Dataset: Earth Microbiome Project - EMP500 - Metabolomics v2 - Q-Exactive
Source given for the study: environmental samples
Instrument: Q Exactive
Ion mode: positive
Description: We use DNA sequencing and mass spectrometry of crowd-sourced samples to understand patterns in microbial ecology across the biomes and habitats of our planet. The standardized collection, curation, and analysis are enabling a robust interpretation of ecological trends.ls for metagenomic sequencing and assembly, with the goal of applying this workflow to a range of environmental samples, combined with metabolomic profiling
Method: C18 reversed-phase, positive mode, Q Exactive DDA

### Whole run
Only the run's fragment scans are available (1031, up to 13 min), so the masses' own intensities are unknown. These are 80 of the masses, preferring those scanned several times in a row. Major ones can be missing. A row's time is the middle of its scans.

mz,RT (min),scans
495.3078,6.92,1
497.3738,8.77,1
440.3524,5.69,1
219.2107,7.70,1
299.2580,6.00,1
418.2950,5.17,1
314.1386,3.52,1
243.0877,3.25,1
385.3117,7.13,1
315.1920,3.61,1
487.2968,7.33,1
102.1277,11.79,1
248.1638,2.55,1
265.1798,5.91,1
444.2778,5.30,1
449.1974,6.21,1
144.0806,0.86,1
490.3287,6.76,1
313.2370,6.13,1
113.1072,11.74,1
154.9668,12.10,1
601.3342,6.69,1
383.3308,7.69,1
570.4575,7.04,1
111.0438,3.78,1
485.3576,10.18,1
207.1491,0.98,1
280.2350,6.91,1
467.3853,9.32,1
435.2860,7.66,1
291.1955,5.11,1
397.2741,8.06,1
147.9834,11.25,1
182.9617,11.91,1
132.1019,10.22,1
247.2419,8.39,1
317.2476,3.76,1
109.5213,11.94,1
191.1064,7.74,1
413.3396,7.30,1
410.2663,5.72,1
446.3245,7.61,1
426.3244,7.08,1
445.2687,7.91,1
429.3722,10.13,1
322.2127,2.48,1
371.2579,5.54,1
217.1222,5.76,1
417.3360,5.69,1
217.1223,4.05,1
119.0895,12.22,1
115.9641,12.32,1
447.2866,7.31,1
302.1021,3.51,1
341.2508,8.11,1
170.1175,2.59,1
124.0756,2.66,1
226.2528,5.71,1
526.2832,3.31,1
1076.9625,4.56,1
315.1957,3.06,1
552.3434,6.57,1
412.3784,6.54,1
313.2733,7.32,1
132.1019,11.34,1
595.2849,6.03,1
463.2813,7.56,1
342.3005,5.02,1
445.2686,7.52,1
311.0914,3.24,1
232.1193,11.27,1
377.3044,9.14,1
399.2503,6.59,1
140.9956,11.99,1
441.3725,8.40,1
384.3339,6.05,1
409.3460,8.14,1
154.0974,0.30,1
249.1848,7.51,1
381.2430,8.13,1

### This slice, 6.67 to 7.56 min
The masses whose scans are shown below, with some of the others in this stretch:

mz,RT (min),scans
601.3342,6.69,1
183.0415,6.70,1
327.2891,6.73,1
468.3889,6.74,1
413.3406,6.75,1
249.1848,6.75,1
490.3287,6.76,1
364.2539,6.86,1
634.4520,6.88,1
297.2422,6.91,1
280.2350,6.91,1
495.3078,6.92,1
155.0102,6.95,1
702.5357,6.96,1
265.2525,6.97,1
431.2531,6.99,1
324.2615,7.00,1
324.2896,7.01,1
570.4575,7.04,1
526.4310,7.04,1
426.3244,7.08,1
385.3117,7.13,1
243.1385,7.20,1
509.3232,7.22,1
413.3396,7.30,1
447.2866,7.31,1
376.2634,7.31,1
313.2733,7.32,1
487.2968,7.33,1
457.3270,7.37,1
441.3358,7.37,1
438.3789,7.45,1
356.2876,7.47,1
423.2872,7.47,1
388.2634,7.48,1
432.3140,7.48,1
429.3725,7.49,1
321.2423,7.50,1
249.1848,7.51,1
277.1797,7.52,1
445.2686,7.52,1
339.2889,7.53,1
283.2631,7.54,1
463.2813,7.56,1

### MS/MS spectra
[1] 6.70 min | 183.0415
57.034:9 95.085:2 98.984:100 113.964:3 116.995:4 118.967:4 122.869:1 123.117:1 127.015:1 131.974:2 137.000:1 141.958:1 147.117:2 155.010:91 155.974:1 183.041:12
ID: Ion C5H12O5P+, likely [M+H]+ of C5H11O5P; structure open. Estimated probability 0.88. Likely class: Organic phosphoric acids and derivatives.
Chance of each structure for C5H11O5P [M+H]+: ethyl oxiran-2-ylmethyl hydrogen phosphate, CCOP(=O)(O)OCC1CO1 30%; CCOP1(=O)OCC(CO)O1 (in silico) 10%; CCOP1(=O)OCC(O)CO1 (in silico) 3%; something else 57%
Assigned peaks: 57.034 C3H5O+; 98.984 H4O4P+ (loss of C5H8O); 116.995 H6O5P+ (loss of C5H6); 155.010 C3H8O5P+ (loss of C2H4); 183.041 precursor

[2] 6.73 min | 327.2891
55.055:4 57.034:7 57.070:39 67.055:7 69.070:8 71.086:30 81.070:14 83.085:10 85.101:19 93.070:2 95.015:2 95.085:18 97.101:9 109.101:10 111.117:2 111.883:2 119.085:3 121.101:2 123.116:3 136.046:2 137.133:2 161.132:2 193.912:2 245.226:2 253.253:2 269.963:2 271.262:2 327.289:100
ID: Tentatively the lipid MG 17:0 (C20H40O4, [M+H-H2O]+). Estimated probability 0.51.
Assigned peaks: 55.055 C4H7+; 57.034 C3H5O+; 57.070 C4H9+; 67.055 C5H7+; 69.070 C5H9+; 71.086 C5H11+; 81.070 C6H9+; 83.085 C6H11+; 85.101 C6H13+; 93.070 C7H9+; 95.085 C7H11+; 97.101 C7H13+; 109.101 C8H13+; 111.117 C8H15+; 119.085 C9H11+; 121.101 C9H13+; 123.116 C9H15+; 137.133 C10H17+; 161.132 C12H17+; 245.226 C18H29+; 253.253 C17H33O+ (loss of C3H6O2); 327.289 precursor

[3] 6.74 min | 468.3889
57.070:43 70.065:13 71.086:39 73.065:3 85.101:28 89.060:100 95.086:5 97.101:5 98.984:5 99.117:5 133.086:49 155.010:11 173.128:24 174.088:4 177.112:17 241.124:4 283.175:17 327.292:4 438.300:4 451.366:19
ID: Tentatively Hexaethylene glycol monododecyl ether, CCCCCCCCCCCCOCCOCCOCCOCCOCCOCCO or a related isomer (C24H50O7, [M+NH4]+). Estimated probability 0.55.
Assigned peaks: 57.070 C4H9+; 71.086 C5H11+; 85.101 C6H13+; 95.086 C7H11+; 97.101 C7H13+; 99.117 C7H15+; 283.175 C12H27O7+

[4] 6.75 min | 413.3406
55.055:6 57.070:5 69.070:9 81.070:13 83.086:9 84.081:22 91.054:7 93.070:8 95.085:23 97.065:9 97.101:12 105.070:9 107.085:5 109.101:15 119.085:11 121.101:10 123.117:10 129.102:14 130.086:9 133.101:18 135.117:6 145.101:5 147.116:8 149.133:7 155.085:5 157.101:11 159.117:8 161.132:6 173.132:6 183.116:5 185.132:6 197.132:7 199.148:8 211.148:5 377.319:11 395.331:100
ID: Losses from the precursor: H2O to 395.331, 2 H2O to 377.319. By mass alone: 173.132 C13H17+, 161.132 C12H17+, 159.117 C12H15+, 157.101 C12H13+, 149.133 C11H17+, 145.101 C11H13+, 135.117 C10H15+, 133.101 C10H13+, 130.086 C6H12NO2+, 129.102 C6H13N2O+, 123.117 C9H15+, 121.101 C9H13+, 119.085 C9H11+, 109.101 C8H13+, 105.070 C8H9+, 97.101 C7H13+, 97.065 C6H9O+, 95.085 C7H11+, 93.070 C7H9+, 91.054 C7H7+, 84.081 C5H10N+, 83.086 C6H11+, 81.070 C6H9+, 69.070 C5H9+. Often a marker: 84.081 (lysine or pipecolate immonium); isomers are possible.

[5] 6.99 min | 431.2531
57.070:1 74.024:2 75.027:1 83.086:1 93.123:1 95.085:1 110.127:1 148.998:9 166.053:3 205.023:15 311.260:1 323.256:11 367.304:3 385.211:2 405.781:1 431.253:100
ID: Ion C20H41NaO6P+, likely [M+Na]+ of C20H41O6P; structure open. Estimated probability 0.98.
Assigned peaks: 57.070 C4H9+; 83.086 C6H11+; 95.085 C7H11+; 148.998 C2H7NaO4P+; 205.023 C5H11NaO5P+; 323.256 C18H36NaO3+; 385.211 C18H35NaO5P+ (loss of C2H6O); 431.253 precursor

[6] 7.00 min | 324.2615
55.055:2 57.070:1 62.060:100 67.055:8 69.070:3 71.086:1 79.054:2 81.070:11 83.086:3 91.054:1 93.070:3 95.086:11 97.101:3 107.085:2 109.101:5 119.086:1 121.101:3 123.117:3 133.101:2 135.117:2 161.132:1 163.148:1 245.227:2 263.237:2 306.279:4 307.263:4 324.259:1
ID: By mass alone: 109.101 C8H13+, 95.086 C7H11+, 81.070 C6H9+, 67.055 C5H7+, 62.060 C2H8NO+.

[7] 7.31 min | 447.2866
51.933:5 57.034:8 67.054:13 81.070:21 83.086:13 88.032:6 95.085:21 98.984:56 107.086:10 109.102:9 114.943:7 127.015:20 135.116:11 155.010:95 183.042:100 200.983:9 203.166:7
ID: Ion formula C28H40NaO3+; adduct and structure open. Another ion of the same compound would help confirm this. Estimated probability 0.96.
Assigned peaks: 57.034 C3H5O+; 67.054 C5H7+; 81.070 C6H9+; 83.086 C6H11+; 95.085 C7H11+; 107.086 C8H11+; 109.102 C8H13+; 127.015 C7H4NaO+; 135.116 C10H15+; 183.042 C10H8NaO2+

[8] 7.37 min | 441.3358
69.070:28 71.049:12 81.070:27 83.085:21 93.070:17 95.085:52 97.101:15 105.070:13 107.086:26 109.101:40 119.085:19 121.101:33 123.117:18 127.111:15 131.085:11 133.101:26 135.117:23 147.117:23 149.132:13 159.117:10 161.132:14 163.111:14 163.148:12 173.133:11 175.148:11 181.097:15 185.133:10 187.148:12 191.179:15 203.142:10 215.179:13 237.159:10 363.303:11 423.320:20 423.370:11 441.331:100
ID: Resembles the [M+H-H2O]+ spectrum of Trametenolic acid (CC(C)=CCCC(C(=O)O)C1CCC2(C)C3=C(CCC12C)C1(C)CCC(O)C(C)(C)C1CC3, m/z 439.3571); the precursor differs by +O -CH2. Ion formula C29H45O3+. Treat the relationship as a lead only.
Assigned peaks: 69.070 C5H9+; 71.049 C4H7O+; 81.070 C6H9+; 83.085 C6H11+; 93.070 C7H9+; 95.085 C7H11+; 105.070 C8H9+; 107.086 C8H11+; 109.101 C8H13+; 119.085 C9H11+; 121.101 C9H13+; 123.117 C9H15+; 131.085 C10H11+; 133.101 C10H13+; 135.117 C10H15+; 147.117 C11H15+; 149.132 C11H17+; 159.117 C12H15+; 161.132 C12H17+; 163.111 C11H15O+; 173.133 C13H17+; 175.148 C13H19+; 185.133 C14H17+; 187.148 C14H19+; 191.179 C14H23+; 203.142 C14H19O+

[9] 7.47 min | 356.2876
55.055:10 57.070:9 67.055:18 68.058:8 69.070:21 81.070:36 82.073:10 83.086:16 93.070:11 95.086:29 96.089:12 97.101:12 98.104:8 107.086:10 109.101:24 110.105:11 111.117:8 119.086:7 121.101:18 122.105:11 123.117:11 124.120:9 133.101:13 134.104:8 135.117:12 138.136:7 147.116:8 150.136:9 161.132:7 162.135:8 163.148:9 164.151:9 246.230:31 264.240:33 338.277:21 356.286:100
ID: Likely the lipid MG 18:2 (C21H38O4, [M+H]+). What was isolated is the M+1 isotope of that ion. Estimated probability 0.72.

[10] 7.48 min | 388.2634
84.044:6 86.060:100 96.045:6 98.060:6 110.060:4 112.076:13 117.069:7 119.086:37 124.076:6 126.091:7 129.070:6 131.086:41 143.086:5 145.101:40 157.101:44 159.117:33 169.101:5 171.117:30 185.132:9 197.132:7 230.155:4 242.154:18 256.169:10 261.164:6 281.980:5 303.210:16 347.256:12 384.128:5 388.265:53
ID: Ion formula C27H34NO+; adduct and structure open. Estimated probability 0.96.
Assigned peaks: 84.044 C4H6NO+; 86.060 C4H8NO+; 96.045 C5H6NO+; 98.060 C5H8NO+; 110.060 C6H8NO+; 112.076 C6H10NO+; 117.069 C9H9+; 119.086 C9H11+; 124.076 C7H10NO+; 126.091 C7H12NO+; 129.070 C10H9+; 131.086 C10H11+; 143.086 C11H11+; 145.101 C11H13+; 157.101 C12H13+; 159.117 C12H15+; 169.101 C13H13+; 171.117 C13H15+; 185.132 C14H17+; 197.132 C15H17+; 230.155 C15H20NO+; 242.154 C16H20NO+; 256.169 C17H22NO+; 261.164 C20H21+; 303.210 C23H27+ (loss of C4H7NO); 388.265 precursor

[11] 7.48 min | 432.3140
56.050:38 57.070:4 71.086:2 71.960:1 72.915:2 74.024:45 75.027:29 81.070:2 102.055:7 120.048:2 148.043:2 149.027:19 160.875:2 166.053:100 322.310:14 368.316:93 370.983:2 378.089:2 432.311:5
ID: Ion C23H46NO4S+, likely [M+H]+ of C23H45NO4S; structure open. Estimated probability 0.99.
Chance of each structure for C23H45NO4S [M+H]+: 4-methylsulfinyl-2-(octadecanoylamino)butanoic acid, CCCCCCCCCCCCCCCCCC(=O)NC(CCS(C)=O)C(=O)O (in silico) 17%; something else 83%
Assigned peaks: 56.050 C3H6N+; 74.024 C2H4NO2+; 75.027 C3H7S+; 102.055 C4H8NO2+; 149.027 C5H9O3S+; 166.053 C5H12NO3S+; 322.310 C21H40NO+; 368.316 C22H42NO3+ (loss of CH4OS); 432.311 precursor

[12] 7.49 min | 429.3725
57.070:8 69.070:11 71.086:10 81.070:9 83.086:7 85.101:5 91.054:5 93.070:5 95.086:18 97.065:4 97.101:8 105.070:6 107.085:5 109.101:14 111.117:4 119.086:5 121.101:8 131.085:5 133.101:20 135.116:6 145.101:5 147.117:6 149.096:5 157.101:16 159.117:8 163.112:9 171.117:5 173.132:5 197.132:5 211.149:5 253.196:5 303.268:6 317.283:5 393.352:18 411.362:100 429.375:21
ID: Ion C29H49O2+, likely [M+H]+ of C29H48O2; structure open. Estimated probability 0.75.
Chance of each structure for C29H48O2 [M+H]+: 6alpha-hydroxystigmast-4-en-3-one, CCC(CCC(C)C1CCC2C3CC(O)C4=CC(=O)CCC4(C)C3CCC12C)C(C)C 9%; CCC(CCC(C)C1CCC2C3C(=O)C=C4CC(O)CCC4(C)C3CCC12C)C(C)C 8%; something else 83%
Assigned peaks: 57.070 C4H9+; 69.070 C5H9+; 71.086 C5H11+; 81.070 C6H9+; 83.086 C6H11+; 85.101 C6H13+; 91.054 C7H7+; 93.070 C7H9+; 95.086 C7H11+; 97.065 C6H9O+; 97.101 C7H13+; 105.070 C8H9+; 107.085 C8H11+; 109.101 C8H13+; 119.086 C9H11+; 121.101 C9H13+; 131.085 C10H11+; 133.101 C10H13+; 135.116 C10H15+; 145.101 C11H13+; 147.117 C11H15+; 149.096 C10H13O+; 157.101 C12H13+; 159.117 C12H15+; 163.112 C11H15O+; 171.117 C13H15+; 173.132 C13H17+; 197.132 C15H17+; 211.149 C16H19+; 303.268 C21H35O+; 393.352 C29H45+ (loss of 2 H2O); 411.362 C29H47O+ (loss of H2O); 429.375 precursor

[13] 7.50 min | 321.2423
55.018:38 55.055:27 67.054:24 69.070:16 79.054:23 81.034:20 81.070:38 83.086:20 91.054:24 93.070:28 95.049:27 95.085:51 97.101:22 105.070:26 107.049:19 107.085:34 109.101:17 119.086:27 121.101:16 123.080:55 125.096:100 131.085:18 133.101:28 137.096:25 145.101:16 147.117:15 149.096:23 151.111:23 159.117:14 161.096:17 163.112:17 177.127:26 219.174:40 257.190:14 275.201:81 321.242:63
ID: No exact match. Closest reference: FA 18:2;O3 ([M+H-2H2O]+ 293.2111), shifted by +28.0313 (+C2H4). That gives C20H33O3+. Likely change: C2H4 more (chain two carbons longer, or two methyls). The scaffold is a hypothesis.
Assigned peaks: 55.018 C3H3O+; 55.055 C4H7+; 67.054 C5H7+; 69.070 C5H9+; 79.054 C6H7+; 81.070 C6H9+; 83.086 C6H11+; 91.054 C7H7+; 93.070 C7H9+; 95.049 C6H7O+; 95.085 C7H11+; 97.101 C7H13+; 105.070 C8H9+; 107.049 C7H7O+; 107.085 C8H11+; 109.101 C8H13+; 119.086 C9H11+; 121.101 C9H13+; 123.080 C8H11O+; 125.096 C8H13O+; 131.085 C10H11+; 133.101 C10H13+; 137.096 C9H13O+; 145.101 C11H13+; 147.117 C11H15+; 149.096 C10H13O+; 151.111 C10H15O+; 159.117 C12H15+; 163.112 C11H15O+; 177.127 C12H17O+; 257.190 C18H25O+; 275.201 C18H27O2+ (loss of C2H6O); 321.242 precursor

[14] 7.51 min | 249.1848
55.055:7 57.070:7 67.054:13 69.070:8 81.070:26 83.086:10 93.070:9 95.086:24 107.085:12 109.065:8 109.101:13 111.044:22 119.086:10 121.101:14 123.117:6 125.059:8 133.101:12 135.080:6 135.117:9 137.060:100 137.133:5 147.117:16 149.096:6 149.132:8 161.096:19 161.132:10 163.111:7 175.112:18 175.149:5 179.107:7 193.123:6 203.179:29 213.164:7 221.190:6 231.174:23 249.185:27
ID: Ion formula C16H25O2+; adduct and structure open. Estimated probability 0.99.
Assigned peaks: 55.055 C4H7+; 57.070 C4H9+; 67.054 C5H7+; 69.070 C5H9+; 81.070 C6H9+; 83.086 C6H11+; 93.070 C7H9+; 95.086 C7H11+; 107.085 C8H11+; 109.065 C7H9O+; 109.101 C8H13+; 111.044 C6H7O2+; 119.086 C9H11+; 121.101 C9H13+; 123.117 C9H15+; 125.059 C7H9O2+; 133.101 C10H13+; 135.080 C9H11O+; 135.117 C10H15+; 137.060 C8H9O2+; 137.133 C10H17+; 147.117 C11H15+; 149.096 C10H13O+; 149.132 C11H17+; 161.096 C11H13O+ (loss of C5H12O); 161.132 C12H17+ (loss of C4H8O2); 163.111 C11H15O+ (loss of C5H10O); 175.112 C12H15O+ (loss of C4H10O); 175.149 C13H19+ (loss of C3H6O2); 179.107 C11H15O2+ (loss of C5H10); 193.123 C12H17O2+ (loss of C4H8); 203.179 C15H23+ (loss of CH2O2); 213.164 C16H21+ (loss of 2 H2O); 221.190 C15H25O+ (loss of CO); 231.174 C16H23O+ (loss of H2O); 249.185 precursor

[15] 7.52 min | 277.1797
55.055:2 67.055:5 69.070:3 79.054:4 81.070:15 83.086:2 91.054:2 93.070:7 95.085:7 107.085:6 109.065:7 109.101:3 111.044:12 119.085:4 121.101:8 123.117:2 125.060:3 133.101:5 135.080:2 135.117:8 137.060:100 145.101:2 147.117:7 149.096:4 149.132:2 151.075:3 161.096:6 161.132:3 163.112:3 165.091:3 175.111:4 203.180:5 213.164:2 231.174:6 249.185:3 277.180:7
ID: Ion formula C17H25O3+; adduct and structure open. Estimated probability 1.00.
Assigned peaks: 67.055 C5H7+; 81.070 C6H9+; 93.070 C7H9+; 95.085 C7H11+; 107.085 C8H11+; 109.065 C7H9O+; 111.044 C6H7O2+; 121.101 C9H13+; 133.101 C10H13+; 135.117 C10H15+; 137.060 C8H9O2+; 147.117 C11H15+; 149.096 C10H13O+; 161.096 C11H13O+; 175.111 C12H15O+; 203.180 C15H23+ (loss of C2H2O3); 231.174 C16H23O+ (loss of CH2O2); 277.180 precursor

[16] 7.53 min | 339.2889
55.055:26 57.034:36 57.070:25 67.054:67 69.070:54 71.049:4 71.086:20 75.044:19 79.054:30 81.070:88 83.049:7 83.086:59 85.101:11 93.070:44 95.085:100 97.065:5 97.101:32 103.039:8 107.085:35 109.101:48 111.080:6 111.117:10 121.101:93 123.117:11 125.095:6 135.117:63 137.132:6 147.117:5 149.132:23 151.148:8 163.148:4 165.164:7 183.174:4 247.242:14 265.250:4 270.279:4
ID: Ion C21H39O3+, likely [M+H-H2O]+ of C21H40O4; structure open. Estimated probability 0.97.
Assigned peaks: 55.055 C4H7+; 57.034 C3H5O+; 57.070 C4H9+; 67.054 C5H7+; 69.070 C5H9+; 71.049 C4H7O+; 71.086 C5H11+; 75.044 C3H7O2+; 79.054 C6H7+; 81.070 C6H9+; 83.049 C5H7O+; 83.086 C6H11+; 85.101 C6H13+; 93.070 C7H9+; 95.085 C7H11+; 97.065 C6H9O+; 97.101 C7H13+; 103.039 C4H7O3+; 107.085 C8H11+; 109.101 C8H13+; 111.080 C7H11O+; 111.117 C8H15+; 121.101 C9H13+; 123.117 C9H15+; 125.095 C8H13O+; 135.117 C10H15+; 137.132 C10H17+; 147.117 C11H15+; 149.132 C11H17+; 151.148 C11H19+; 165.164 C12H21+; 247.242 C18H31+ (loss of C3H8O3)

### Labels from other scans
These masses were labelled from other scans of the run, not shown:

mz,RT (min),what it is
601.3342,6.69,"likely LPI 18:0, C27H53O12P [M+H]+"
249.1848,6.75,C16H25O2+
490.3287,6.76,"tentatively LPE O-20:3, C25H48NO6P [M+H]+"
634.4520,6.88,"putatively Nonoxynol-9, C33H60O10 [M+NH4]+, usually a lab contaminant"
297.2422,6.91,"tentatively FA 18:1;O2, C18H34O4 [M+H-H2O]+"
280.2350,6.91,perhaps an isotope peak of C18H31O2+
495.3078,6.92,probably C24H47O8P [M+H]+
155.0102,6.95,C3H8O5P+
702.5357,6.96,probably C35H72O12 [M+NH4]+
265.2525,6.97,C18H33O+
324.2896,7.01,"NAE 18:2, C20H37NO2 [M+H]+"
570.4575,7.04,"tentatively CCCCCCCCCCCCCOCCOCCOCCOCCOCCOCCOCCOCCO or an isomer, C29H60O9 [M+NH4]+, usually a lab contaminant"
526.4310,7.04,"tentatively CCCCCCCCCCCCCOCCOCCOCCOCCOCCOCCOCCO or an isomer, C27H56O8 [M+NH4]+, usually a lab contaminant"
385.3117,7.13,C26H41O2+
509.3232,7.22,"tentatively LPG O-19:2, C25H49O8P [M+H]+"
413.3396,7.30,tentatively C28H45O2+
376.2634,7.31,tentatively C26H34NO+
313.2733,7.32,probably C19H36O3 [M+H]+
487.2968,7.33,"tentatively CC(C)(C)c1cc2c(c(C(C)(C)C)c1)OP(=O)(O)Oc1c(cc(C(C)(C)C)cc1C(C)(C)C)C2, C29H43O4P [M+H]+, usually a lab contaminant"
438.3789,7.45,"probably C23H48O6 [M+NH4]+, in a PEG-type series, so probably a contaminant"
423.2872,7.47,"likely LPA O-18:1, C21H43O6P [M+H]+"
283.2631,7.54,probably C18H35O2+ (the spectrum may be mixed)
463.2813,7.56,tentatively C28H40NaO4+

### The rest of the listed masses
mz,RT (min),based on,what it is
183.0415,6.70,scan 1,probably C5H11O5P [M+H]+
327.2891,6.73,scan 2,"tentatively MG 17:0, C20H40O4 [M+H-H2O]+"
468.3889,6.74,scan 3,"tentatively Hexaethylene glycol monododecyl ether or an isomer, C24H50O7 [M+NH4]+, usually a lab contaminant"
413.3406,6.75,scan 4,unlabelled
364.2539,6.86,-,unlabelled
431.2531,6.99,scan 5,probably C20H41O6P [M+Na]+
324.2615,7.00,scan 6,unlabelled
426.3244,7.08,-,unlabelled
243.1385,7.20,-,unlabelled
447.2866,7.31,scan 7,probably C28H40NaO3+
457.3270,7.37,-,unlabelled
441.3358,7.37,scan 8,C29H45O3+
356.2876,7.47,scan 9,perhaps an isotope peak of C21H39O4+
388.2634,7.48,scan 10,C27H34NO+
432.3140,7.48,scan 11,probably C23H45NO4S [M+H]+
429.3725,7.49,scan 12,probably C29H48O2 [M+H]+
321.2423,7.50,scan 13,C20H33O3+
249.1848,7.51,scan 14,C16H25O2+
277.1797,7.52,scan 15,C17H25O3+
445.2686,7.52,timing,probably [M+Na]+ of the molecule that gives 423.2872 (likely LPA O-18:1)
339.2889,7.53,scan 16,probably C21H40O4 [M+H-H2O]+

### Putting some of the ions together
- At 7.47 min, 2 masses probably come from one molecule, likely LPA O-18:1 (C21H43O6P): 423.2872 [M+H]+ and 445.2686 [M+Na]+.